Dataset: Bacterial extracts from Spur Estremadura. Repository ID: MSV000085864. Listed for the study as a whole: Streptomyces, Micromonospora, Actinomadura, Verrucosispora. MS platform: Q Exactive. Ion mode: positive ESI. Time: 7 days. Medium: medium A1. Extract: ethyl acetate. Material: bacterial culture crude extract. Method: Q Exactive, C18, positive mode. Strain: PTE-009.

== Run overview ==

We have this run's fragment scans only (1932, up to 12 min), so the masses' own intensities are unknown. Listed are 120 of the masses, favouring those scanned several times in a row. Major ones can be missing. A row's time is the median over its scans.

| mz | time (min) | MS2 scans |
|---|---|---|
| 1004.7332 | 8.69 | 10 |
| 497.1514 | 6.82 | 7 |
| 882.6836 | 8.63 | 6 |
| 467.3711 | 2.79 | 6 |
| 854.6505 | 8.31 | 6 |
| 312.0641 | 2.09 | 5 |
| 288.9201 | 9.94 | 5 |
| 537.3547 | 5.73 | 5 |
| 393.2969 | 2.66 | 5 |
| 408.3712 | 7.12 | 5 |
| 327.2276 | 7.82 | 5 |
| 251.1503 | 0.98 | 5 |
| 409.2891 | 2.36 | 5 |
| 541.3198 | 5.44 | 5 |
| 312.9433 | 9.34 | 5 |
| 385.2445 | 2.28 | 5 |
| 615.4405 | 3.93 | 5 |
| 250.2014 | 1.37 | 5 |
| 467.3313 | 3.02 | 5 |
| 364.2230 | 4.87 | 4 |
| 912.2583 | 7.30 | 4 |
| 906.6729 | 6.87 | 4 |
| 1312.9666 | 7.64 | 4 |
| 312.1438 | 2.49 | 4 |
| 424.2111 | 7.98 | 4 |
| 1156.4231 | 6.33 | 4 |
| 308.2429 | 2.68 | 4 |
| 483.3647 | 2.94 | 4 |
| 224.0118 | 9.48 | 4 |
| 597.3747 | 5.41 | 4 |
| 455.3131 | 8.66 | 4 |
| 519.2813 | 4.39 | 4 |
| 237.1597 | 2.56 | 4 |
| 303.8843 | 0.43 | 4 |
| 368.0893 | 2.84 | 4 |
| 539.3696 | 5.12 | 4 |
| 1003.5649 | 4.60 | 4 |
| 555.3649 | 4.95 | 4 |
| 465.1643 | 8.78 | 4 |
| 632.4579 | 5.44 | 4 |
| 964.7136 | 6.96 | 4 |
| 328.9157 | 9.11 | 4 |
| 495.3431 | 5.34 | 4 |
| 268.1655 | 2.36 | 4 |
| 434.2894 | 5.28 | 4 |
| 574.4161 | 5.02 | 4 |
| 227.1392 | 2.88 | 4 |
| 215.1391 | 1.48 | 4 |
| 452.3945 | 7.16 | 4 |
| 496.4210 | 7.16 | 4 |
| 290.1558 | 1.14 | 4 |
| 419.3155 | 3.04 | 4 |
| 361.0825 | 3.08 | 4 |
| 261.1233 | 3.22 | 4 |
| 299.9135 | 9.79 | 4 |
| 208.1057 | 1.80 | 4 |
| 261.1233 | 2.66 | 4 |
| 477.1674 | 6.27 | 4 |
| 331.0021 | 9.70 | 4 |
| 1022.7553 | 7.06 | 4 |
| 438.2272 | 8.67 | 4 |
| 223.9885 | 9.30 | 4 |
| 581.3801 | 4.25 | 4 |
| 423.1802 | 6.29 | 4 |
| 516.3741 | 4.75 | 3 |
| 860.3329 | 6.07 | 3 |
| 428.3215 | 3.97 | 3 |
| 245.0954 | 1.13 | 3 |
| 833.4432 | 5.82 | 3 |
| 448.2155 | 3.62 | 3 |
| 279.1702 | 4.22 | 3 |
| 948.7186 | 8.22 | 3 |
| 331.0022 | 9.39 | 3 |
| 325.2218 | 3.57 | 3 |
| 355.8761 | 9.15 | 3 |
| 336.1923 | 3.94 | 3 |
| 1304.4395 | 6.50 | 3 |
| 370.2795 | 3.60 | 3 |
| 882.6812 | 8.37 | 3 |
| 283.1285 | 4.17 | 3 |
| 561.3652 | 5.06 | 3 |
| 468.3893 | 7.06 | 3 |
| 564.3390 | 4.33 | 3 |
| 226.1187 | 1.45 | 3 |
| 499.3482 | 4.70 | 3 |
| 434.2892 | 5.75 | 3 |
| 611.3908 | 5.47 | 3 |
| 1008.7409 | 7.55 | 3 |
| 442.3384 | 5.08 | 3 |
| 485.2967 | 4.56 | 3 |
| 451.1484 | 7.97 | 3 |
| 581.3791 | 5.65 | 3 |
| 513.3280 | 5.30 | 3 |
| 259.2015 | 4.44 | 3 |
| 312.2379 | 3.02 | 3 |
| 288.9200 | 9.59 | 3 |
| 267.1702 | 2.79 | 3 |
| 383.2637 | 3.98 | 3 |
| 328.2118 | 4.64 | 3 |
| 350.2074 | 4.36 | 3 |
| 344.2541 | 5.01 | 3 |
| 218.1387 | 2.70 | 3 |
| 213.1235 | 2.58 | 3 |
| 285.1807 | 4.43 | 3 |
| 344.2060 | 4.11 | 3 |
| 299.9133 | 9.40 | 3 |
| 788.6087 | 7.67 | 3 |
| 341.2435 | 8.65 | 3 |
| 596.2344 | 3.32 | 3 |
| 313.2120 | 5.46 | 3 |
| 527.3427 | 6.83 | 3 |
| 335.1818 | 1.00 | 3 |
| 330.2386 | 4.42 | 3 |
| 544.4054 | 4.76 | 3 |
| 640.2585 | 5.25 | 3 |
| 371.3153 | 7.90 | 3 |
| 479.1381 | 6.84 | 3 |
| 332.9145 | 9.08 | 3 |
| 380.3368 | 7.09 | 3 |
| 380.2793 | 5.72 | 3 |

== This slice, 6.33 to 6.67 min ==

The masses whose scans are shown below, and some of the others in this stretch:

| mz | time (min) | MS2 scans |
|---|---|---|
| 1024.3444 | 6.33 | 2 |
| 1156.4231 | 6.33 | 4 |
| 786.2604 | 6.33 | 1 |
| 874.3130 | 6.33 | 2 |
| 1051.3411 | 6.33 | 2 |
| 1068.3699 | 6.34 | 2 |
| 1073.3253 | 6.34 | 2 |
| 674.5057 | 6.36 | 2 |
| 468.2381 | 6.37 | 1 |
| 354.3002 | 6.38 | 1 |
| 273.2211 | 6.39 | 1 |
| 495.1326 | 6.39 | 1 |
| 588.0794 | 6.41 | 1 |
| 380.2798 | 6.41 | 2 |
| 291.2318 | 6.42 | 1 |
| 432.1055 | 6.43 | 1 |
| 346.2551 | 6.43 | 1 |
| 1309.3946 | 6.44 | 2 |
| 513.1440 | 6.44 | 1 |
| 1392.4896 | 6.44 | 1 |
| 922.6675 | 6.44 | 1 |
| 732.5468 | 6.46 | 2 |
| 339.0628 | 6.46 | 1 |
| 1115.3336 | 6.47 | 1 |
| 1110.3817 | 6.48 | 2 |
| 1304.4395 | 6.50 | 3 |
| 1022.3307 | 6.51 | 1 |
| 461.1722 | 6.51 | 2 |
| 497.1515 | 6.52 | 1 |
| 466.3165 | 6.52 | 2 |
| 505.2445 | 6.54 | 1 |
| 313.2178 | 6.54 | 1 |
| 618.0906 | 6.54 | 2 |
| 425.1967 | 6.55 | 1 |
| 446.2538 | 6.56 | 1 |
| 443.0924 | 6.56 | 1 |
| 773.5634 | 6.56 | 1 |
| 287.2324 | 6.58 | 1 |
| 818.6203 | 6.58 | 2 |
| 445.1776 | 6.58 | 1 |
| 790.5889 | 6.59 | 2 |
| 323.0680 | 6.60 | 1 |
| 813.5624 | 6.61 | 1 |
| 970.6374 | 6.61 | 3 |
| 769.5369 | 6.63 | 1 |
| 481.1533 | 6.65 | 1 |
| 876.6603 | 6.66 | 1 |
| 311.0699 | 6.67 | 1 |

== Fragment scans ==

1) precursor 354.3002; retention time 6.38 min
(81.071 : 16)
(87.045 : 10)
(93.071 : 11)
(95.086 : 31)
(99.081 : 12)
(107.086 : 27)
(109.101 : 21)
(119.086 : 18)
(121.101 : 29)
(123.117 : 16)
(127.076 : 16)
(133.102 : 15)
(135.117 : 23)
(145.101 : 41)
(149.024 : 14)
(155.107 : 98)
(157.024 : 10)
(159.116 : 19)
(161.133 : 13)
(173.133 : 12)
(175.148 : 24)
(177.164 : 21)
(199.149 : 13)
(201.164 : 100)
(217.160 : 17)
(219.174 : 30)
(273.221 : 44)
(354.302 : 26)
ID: By mass alone: 93.071 C7H9+, 87.045 C4H7O2+, 81.071 C6H9+. Tentative formulas, best first: C21H40NO3+, score 0.41.

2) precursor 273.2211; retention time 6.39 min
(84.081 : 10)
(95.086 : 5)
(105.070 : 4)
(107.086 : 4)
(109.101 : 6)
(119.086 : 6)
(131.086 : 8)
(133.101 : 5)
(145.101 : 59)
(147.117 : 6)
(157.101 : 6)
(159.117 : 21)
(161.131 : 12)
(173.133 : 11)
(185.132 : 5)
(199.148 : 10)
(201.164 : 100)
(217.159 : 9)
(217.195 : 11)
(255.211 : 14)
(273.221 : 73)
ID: Composition C19H29O+; not identified further.
Fragment ions:
95.086 C7H11+
105.070 C8H9+
107.086 C8H11+
109.101 C8H13+
119.086 C9H11+
131.086 C10H11+
133.101 C10H13+
145.101 C11H13+
147.117 C11H15+
157.101 C12H13+
159.117 C12H15+
161.131 C12H17+
173.133 C13H17+
185.132 C14H17+ (loss of C5H12O)
199.148 C15H19+ (loss of C4H10O)
201.164 C15H21+ (loss of C4H8O)
217.159 C15H21O+ (loss of C4H8)
217.195 C16H25+ (loss of C3H4O)
255.211 C19H27+ (loss of H2O)
273.221 C19H29O+ (precursor)

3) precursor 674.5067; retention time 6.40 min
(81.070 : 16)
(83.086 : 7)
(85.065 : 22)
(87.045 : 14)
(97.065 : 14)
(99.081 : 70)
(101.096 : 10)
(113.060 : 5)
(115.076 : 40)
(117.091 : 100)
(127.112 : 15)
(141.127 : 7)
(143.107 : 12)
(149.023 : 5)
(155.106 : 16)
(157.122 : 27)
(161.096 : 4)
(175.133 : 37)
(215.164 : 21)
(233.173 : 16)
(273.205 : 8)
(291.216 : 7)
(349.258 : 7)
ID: [M+NH4]+ of C33H68O12; best candidate, uncertain: PPG (11), CC(O)COC(C)COC(C)COC(C)COC(C)COC(C)COC(C)COC(C)COC(C)COC(C)COC(C)CO. Class: Organooxygen compounds.
Fragment ions:
81.070 C6H9+
83.086 C6H11+
85.065 C5H9O+
87.045 C4H7O2+
97.065 C6H9O+
99.081 C6H11O+
101.096 C6H13O+
113.060 C6H9O2+
115.076 C6H11O2+
117.091 C6H13O2+
127.112 C8H15O+
141.127 C9H17O+
143.107 C8H15O2+
149.023 C8H5O3+
155.106 C9H15O2+
157.122 C9H17O2+
161.096 C11H13O+
175.133 C9H19O3+
215.164 C12H23O3+
233.173 C12H25O4+
273.205 C15H29O4+
291.216 C15H31O5+
349.258 C18H37O6+
Structure candidates for C33H68O12 [M+NH4]+, most likely first:
PPG (11), CC(O)COC(C)COC(C)COC(C)COC(C)COC(C)COC(C)COC(C)COC(C)COC(C)COC(C)CO 0.65
none of these 0.35

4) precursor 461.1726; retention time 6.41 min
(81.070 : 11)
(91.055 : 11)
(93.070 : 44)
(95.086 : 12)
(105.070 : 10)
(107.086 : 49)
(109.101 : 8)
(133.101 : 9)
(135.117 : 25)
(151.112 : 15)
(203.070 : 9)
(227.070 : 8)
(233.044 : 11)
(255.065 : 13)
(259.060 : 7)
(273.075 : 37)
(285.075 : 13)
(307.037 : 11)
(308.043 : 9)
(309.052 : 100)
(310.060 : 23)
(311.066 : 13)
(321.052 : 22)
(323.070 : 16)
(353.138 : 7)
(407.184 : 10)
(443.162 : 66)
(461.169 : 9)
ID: Losses from the precursor: H2O to 443.162. Tentative formulas, best first: C24H30O7P+, score 0.68; C26H25N2O6+, score 0.14; C25H30ClO6+, score 0.10. The first would be C24H29O7P as [M+H]+. If C24H30O7P+: fragments: 443.162 C24H28O6P+, 323.070 C15H16O6P+, 321.052 C15H14O6P+, 311.066 C14H16O6P+, 309.052 C14H14O6P+, 307.037 C14H12O6P+, 151.112 C10H15O+, 135.117 C10H15+, 133.101 C10H13+, 109.101 C8H13+, 107.086 C8H11+, 105.070 C8H9+, 95.086 C7H11+, 93.070 C7H9+, 91.055 C7H7+, 81.070 C6H9+.

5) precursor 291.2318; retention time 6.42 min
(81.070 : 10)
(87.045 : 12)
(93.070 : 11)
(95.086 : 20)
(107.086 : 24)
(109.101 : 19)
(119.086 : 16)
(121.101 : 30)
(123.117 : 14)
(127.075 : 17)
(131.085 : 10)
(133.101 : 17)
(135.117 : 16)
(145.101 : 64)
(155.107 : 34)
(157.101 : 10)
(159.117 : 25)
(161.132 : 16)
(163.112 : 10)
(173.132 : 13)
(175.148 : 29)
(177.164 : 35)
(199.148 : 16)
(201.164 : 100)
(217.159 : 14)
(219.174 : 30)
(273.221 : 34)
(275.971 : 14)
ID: Composition C19H31O2+; not identified further.
Fragment ions:
81.070 C6H9+
87.045 C4H7O2+
93.070 C7H9+
95.086 C7H11+
107.086 C8H11+
109.101 C8H13+
119.086 C9H11+
121.101 C9H13+
123.117 C9H15+
127.075 C7H11O2+
131.085 C10H11+
133.101 C10H13+
135.117 C10H15+
145.101 C11H13+
155.107 C9H15O2+
157.101 C12H13+
159.117 C12H15+
161.132 C12H17+
163.112 C11H15O+
173.132 C13H17+
175.148 C13H19+
177.164 C13H21+
201.164 C15H21+ (loss of C4H10O2)
217.159 C15H21O+ (loss of C4H10O)
219.174 C15H23O+ (loss of C4H8O)
273.221 C19H29O+ (loss of H2O)

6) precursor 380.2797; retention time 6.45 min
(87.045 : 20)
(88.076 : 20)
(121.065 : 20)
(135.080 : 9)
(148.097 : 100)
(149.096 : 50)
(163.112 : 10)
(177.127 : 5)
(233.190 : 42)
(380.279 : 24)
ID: Composition C22H38NO4+; not identified further.
Fragment ions:
87.045 C4H7O2+
88.076 C4H10NO+
121.065 C8H9O+
135.080 C9H11O+
148.097 C6H14NO3+
149.096 C10H13O+
163.112 C11H15O+
177.127 C12H17O+
233.190 C16H25O+
380.279 C22H38NO4+ (precursor)

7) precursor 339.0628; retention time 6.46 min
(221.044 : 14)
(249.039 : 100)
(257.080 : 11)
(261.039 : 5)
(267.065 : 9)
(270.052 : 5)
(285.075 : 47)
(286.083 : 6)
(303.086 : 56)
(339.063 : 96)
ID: C16H16ClO6+; most likely C16H15ClO6 as [M+H]+. No structure assigned. Class: Naphthopyrans.
Fragment ions:
221.044 C11H9O5+
249.039 C12H9O6+ (loss of C4H7Cl)
257.080 C15H13O4+ (loss of CH3ClO2)
261.039 C13H9O6+ (loss of C3H7Cl)
285.075 C16H13O5+
303.086 C16H15O6+ (loss of HCl)
339.063 C16H16ClO6+ (precursor)
Structure candidates for C16H15ClO6 [M+H]+, most likely first:
COc1cc(O)c2c(c1O)C(=O)C1=C(CC(Cl)C(C)(C)O1)C2=O (in silico) 0.12
COc1cc2c(c(O)c1O)C(=O)C1=C(OC(C)(C)C(Cl)C1)C2=O (in silico) 0.06
COc1c(O)cc2c(c1O)C(=O)C1=C(OC(C)(C)C(Cl)C1)C2=O (in silico) 0.03
none of these 0.79

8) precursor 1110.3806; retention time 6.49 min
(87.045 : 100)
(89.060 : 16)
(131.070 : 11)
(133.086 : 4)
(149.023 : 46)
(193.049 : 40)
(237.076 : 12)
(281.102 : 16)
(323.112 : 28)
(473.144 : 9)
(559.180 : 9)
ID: Ion formula probably C54H64NO24+.
Fragment ions:
87.045 C4H7O2+
89.060 C4H9O2+
131.070 C6H11O3+
133.086 C6H13O3+
149.023 C8H5O3+
193.049 C10H9O4+
237.076 C12H13O5+
281.102 C14H17O6+
323.112 C16H19O7+
Structure candidates for C54H60O24 [M+NH4]+, most likely first:
CC(=O)OCCOCCOC(=O)c1ccccc1C(=O)OCCOCCOC(=O)c1ccccc1C(=O)OCCOCCOC(=O)c1ccccc1C(=O)OCCOCCOC(=O)c1ccccc1C(=O)OCCOCCO (in silico) 0.16
none of these 0.84

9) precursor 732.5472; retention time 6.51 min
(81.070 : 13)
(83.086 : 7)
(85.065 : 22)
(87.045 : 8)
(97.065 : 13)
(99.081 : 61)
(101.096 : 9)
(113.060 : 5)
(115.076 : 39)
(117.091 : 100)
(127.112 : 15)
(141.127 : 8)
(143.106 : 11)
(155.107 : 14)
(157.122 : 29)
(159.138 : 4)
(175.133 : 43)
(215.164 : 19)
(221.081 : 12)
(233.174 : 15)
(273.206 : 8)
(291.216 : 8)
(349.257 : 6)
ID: [M+NH4]+ of C36H74O13; best candidate, uncertain: PPG (12), CC(O)COC(C)COC(C)COC(C)COC(C)COC(C)COC(C)COC(C)COC(C)COC(C)COC(C)COC(C)CO. Class: Organooxygen compounds.
Fragment ions:
81.070 C6H9+
83.086 C6H11+
85.065 C5H9O+
87.045 C4H7O2+
97.065 C6H9O+
99.081 C6H11O+
101.096 C6H13O+
113.060 C6H9O2+
115.076 C6H11O2+
117.091 C6H13O2+
127.112 C8H15O+
141.127 C9H17O+
143.106 C8H15O2+
155.107 C9H15O2+
157.122 C9H17O2+
159.138 C9H19O2+
175.133 C9H19O3+
215.164 C12H23O3+
221.081 C12H13O4+
233.174 C12H25O4+
273.206 C15H29O4+
291.216 C15H31O5+
Structure candidates for C36H74O13 [M+NH4]+, most likely first:
PPG (12), CC(O)COC(C)COC(C)COC(C)COC(C)COC(C)COC(C)COC(C)COC(C)COC(C)COC(C)COC(C)CO 0.53
none of these 0.47

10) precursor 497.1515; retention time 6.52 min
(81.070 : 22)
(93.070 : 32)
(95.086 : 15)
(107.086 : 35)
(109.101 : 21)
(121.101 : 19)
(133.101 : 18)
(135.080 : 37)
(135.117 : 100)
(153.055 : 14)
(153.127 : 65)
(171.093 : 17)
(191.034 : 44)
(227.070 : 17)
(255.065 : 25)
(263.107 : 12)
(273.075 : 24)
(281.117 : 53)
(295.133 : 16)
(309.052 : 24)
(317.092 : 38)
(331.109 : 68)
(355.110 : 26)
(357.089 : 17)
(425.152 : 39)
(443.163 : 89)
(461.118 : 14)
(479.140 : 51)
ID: Losses from the precursor: H2O to 479.140, C6H12O6 to 317.092. Tentative formulas, best first: C23H26N2NaO9+, score 0.17.

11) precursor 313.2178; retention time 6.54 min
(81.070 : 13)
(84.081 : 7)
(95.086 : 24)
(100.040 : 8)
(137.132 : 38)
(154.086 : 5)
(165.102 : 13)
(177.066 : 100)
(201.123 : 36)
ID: Ion formula probably C21H29O2+. Another ion of the same compound would help confirm this. Much of the strong signal is not assigned to this ion.

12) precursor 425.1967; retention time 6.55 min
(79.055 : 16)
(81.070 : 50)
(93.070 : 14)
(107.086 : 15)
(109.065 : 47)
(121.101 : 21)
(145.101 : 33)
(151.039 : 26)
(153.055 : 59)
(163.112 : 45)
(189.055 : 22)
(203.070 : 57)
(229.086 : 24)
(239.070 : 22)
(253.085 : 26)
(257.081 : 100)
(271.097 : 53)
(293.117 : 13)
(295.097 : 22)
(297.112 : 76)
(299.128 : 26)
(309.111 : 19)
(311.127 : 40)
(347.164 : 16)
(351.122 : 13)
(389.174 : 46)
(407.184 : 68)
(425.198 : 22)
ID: C25H29O6+; most likely C25H28O6 as [M+H]+. No structure assigned.
Fragment ions:
79.055 C6H7+
81.070 C6H9+
93.070 C7H9+
107.086 C8H11+
109.065 C7H9O+
121.101 C9H13+
145.101 C11H13+
151.039 C8H7O3+
153.055 C8H9O3+
163.112 C11H15O+
189.055 C11H9O3+
203.070 C12H11O3+
229.086 C14H13O3+
239.070 C15H11O3+
253.085 C16H13O3+
257.081 C15H13O4+
271.097 C16H15O4+
293.117 C19H17O3+
295.097 C18H15O4+
297.112 C18H17O4+
299.128 C18H19O4+
309.111 C19H17O4+
311.127 C19H19O4+
347.164 C23H23O3+ (loss of C2H6O3)
351.122 C21H19O5+ (loss of C4H10O)
389.174 C25H25O4+ (loss of 2 H2O)
407.184 C25H27O5+ (loss of H2O)
425.198 C25H29O6+ (precursor)

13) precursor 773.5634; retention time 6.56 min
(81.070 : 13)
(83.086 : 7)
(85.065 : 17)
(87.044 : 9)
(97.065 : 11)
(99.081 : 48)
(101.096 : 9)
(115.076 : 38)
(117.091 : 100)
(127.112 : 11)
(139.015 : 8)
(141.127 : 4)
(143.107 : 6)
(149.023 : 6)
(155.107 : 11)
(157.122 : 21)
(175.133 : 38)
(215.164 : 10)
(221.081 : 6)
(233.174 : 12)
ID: [M+H]+ of C39H80O14; best candidate, uncertain: CC(O)COC(C)COC(C)COC(C)COC(C)COC(C)COC(C)COC(C)COC(C)COC(C)COC(C)COC(C)COC(C)CO. Class: Organooxygen compounds.
Fragment ions:
81.070 C6H9+
83.086 C6H11+
85.065 C5H9O+
87.044 C4H7O2+
97.065 C6H9O+
99.081 C6H11O+
101.096 C6H13O+
115.076 C6H11O2+
117.091 C6H13O2+
127.112 C8H15O+
141.127 C9H17O+
143.107 C8H15O2+
149.023 C8H5O3+
155.107 C9H15O2+
157.122 C9H17O2+
175.133 C9H19O3+
215.164 C12H23O3+
221.081 C12H13O4+
233.174 C12H25O4+
Structure candidates for C39H80O14 [M+H]+, most likely first:
CC(O)COC(C)COC(C)COC(C)COC(C)COC(C)COC(C)COC(C)COC(C)COC(C)COC(C)COC(C)COC(C)CO 0.60
none of these 0.40

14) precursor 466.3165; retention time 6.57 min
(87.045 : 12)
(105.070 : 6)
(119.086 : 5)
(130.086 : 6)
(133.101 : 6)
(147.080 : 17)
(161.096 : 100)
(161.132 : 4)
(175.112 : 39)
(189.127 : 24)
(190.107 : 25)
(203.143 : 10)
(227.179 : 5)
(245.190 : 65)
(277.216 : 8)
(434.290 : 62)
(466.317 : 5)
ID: Ion formula probably C26H44NO6+. A better scan would help confirm this.
Fragment ions:
87.045 C4H7O2+
105.070 C8H9+
119.086 C9H11+
133.101 C10H13+
147.080 C10H11O+
161.096 C11H13O+
161.132 C12H17+
175.112 C12H15O+
189.127 C13H17O+
190.107 C8H16NO4+
203.143 C14H19O+
227.179 C17H23+
245.190 C17H25O+
277.216 C18H29O2+
434.290 C25H40NO5+ (loss of CH4O)
466.317 C26H44NO6+ (precursor)

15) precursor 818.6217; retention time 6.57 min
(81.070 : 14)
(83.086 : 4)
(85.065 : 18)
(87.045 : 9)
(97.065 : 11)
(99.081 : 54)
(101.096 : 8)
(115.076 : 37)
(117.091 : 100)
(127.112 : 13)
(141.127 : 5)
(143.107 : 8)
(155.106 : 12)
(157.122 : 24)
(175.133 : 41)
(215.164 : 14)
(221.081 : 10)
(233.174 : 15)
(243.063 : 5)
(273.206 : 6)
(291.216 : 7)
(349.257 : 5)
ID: Ion formula probably C41H88NO14+.
Fragment ions:
81.070 C6H9+
83.086 C6H11+
85.065 C5H9O+
87.045 C4H7O2+
97.065 C6H9O+
99.081 C6H11O+
101.096 C6H13O+
115.076 C6H11O2+
117.091 C6H13O2+
127.112 C8H15O+
141.127 C9H17O+
143.107 C8H15O2+
155.106 C9H15O2+
157.122 C9H17O2+
175.133 C9H19O3+
215.164 C12H23O3+
221.081 C12H13O4+
233.174 C12H25O4+
243.063 C14H11O4+
273.206 C15H29O4+
291.216 C15H31O5+

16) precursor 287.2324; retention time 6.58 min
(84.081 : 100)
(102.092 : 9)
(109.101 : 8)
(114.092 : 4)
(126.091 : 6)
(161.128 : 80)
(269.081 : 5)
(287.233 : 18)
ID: Composition C15H31N2O3+; not identified further. Class: Fatty Acyls. Possibly formed in the source.
Fragment ions:
84.081 C5H10N+
102.092 C5H12NO+
109.101 C8H13+
114.092 C6H12NO+
126.091 C7H12NO+
161.128 C7H17N2O2+
287.233 C15H31N2O3+ (precursor)

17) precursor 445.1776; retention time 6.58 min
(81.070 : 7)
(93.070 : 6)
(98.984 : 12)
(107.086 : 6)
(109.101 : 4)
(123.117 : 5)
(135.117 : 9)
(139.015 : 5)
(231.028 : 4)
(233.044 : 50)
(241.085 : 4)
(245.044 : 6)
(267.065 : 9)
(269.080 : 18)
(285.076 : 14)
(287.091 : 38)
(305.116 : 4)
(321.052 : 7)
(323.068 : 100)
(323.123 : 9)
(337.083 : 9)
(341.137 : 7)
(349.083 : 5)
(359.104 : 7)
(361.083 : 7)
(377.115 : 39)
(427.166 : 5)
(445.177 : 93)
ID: Losses from the precursor: C5H8 to 377.115. Tentative formulas, best first: C24H30O6P+, score 0.49.

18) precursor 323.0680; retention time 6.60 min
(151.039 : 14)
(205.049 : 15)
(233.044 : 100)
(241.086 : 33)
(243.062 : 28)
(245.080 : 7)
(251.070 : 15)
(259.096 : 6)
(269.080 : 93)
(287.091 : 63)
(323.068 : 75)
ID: C16H16ClO5+; most likely C16H15ClO5 as [M+H]+. No structure assigned.
Fragment ions:
151.039 C8H7O3+
205.049 C11H9O4+
233.044 C12H9O5+ (loss of C4H7Cl)
241.086 C15H13O3+ (loss of CH3ClO2)
245.080 C14H13O4+ (loss of C2H3ClO)
259.096 C15H15O4+ (loss of CHClO)
269.080 C16H13O4+
287.091 C16H15O5+ (loss of HCl)
323.068 C16H16ClO5+ (precursor)
Structure candidates for C16H15ClO5 [M+H]+, most likely first:
TMKS8A, Cc1c(O)cc2c(c1O)C(=O)C1=C(OC(C)(C)C(Cl)C1)C2=O 0.38
3-chloro-6-hydroxy-8-methoxy-alpha-lapachone, COc1cc(O)c2c(c1)C(=O)C1=C(CC(Cl)C(C)(C)O1)C2=O 0.14
none of these 0.48

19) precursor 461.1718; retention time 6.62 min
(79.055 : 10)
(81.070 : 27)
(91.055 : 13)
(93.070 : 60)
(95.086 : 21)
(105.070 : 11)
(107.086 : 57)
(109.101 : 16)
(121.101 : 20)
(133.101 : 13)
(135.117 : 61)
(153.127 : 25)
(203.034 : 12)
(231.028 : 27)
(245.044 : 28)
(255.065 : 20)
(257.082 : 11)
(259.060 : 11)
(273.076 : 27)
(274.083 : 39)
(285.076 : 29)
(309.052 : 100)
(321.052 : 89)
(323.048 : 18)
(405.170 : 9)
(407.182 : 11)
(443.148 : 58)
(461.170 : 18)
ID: Tentative formulas, best first: C24H30O7P+, score 0.21.

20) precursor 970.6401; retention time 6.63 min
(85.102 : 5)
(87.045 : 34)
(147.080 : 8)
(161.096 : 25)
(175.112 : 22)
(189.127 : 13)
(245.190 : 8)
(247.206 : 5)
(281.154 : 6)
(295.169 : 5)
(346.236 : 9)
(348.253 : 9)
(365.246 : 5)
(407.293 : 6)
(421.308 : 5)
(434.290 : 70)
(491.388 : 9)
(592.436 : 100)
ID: By mass alone: 87.045 C4H7O2+, 85.102 C6H13+.

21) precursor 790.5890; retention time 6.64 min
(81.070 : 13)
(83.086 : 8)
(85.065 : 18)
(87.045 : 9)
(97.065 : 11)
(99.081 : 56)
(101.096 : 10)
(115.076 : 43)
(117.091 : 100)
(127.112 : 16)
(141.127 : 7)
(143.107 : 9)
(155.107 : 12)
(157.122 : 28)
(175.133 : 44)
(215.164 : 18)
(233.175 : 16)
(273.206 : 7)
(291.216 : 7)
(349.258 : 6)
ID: Elutes with scan 13, and together they fit one molecule, C39H80O14, as [M+H]+ there and [M+NH4]+ here. That would make the ion C39H84NO14+.
Fragment ions:
81.070 C6H9+
83.086 C6H11+
85.065 C5H9O+
87.045 C4H7O2+
97.065 C6H9O+
99.081 C6H11O+
101.096 C6H13O+
115.076 C6H11O2+
117.091 C6H13O2+
127.112 C8H15O+
141.127 C9H17O+
143.107 C8H15O2+
155.107 C9H15O2+
157.122 C9H17O2+
175.133 C9H19O3+
215.164 C12H23O3+
233.175 C12H25O4+
273.206 C15H29O4+
291.216 C15H31O5+
349.258 C18H37O6+
Structure candidates for C39H80O14 [M+NH4]+, most likely first:
CC(O)COC(C)COC(C)COC(C)COC(C)COC(C)COC(C)COC(C)COC(C)COC(C)COC(C)COC(C)COC(C)CO 0.28
none of these 0.72

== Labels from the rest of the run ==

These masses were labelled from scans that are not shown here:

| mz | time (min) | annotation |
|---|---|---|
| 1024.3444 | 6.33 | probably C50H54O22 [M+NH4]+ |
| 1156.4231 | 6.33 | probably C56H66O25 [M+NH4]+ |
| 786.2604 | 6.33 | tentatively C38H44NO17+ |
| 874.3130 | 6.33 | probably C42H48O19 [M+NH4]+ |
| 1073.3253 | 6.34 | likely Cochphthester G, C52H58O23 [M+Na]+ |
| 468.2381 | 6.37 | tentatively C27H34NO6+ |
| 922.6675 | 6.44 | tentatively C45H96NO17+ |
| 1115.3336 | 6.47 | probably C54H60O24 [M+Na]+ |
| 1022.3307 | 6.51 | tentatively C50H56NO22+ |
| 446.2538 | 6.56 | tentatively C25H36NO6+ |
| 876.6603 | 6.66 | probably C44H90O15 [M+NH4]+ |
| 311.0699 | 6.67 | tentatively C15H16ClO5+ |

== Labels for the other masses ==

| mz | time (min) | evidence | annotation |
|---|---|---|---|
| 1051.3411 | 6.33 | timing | probably [M+H]+ of the molecule that gives 1073.3253 (likely Cochphthester G) |
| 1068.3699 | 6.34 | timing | probably [M+NH4]+ of the molecule that gives 1073.3253 (likely Cochphthester G) |
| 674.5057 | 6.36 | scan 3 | tentatively PPG (11), C33H68O12 [M+NH4]+, usually a lab contaminant |
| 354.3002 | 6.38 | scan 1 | unknown |
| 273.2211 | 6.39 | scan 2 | C19H29O+ |
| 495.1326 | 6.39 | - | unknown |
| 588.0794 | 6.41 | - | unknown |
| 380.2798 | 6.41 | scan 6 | C22H38NO4+ |
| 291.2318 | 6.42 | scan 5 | C19H31O2+ |
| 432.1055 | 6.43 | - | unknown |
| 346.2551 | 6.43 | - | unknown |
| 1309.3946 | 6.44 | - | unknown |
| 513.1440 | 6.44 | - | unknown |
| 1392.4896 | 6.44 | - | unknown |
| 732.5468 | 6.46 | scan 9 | tentatively PPG (12), C36H74O13 [M+NH4]+, usually a lab contaminant |
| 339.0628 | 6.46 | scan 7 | probably C16H15ClO6 [M+H]+ |
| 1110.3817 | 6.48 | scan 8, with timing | probably [M+NH4]+ of the molecule that gives 1115.3336 (C54H60O24) |
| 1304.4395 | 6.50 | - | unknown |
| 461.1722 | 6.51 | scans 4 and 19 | unknown |
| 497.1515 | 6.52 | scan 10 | unknown |
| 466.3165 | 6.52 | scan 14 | tentatively C26H44NO6+ |
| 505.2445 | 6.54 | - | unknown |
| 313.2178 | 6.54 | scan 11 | tentatively C21H29O2+ (the spectrum may be mixed) |
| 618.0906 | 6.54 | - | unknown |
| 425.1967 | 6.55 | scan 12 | probably C25H28O6 [M+H]+ |
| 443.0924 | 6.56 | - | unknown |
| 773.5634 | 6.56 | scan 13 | tentatively CC(O)COC(C)COC(C)COC(C)COC(C)COC(C)COC(C)COC(C)COC(C)COC(C)COC(C)COC(C)COC(C)CO, C39H80O14 [M+H]+, usually a lab contaminant |
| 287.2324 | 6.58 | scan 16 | C15H31N2O3+ |
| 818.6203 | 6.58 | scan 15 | tentatively C41H88NO14+ |
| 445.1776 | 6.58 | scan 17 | unknown |
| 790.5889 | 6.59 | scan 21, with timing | probably [M+NH4]+ of the molecule that gives 773.5634 (C39H80O14), usually a lab contaminant |
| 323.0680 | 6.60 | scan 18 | probably C16H15ClO5 [M+H]+ |
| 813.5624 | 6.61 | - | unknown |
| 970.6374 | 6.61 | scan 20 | unknown |
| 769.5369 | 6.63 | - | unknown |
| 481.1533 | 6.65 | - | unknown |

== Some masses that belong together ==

- At 6.34 min, 3 masses probably come from one molecule, likely Cochphthester G (C52H58O23): 1073.3253 [M+Na]+, 1051.3411 [M+H]+ and 1068.3699 [M+NH4]+.
- At 6.47 min, 2 masses probably come from one molecule, C54H60O24: 1115.3336 [M+Na]+ and 1110.3817 [M+NH4]+.
- At 6.56 min, 2 masses probably come from one molecule, tentatively CC(O)COC(C)COC(C)COC(C)COC(C)COC(C)COC(C)COC(C)COC(C)COC(C)COC(C)COC(C)COC(C)CO (C39H80O14), usually a lab contaminant: 773.5634 [M+H]+ and 790.5889 [M+NH4]+.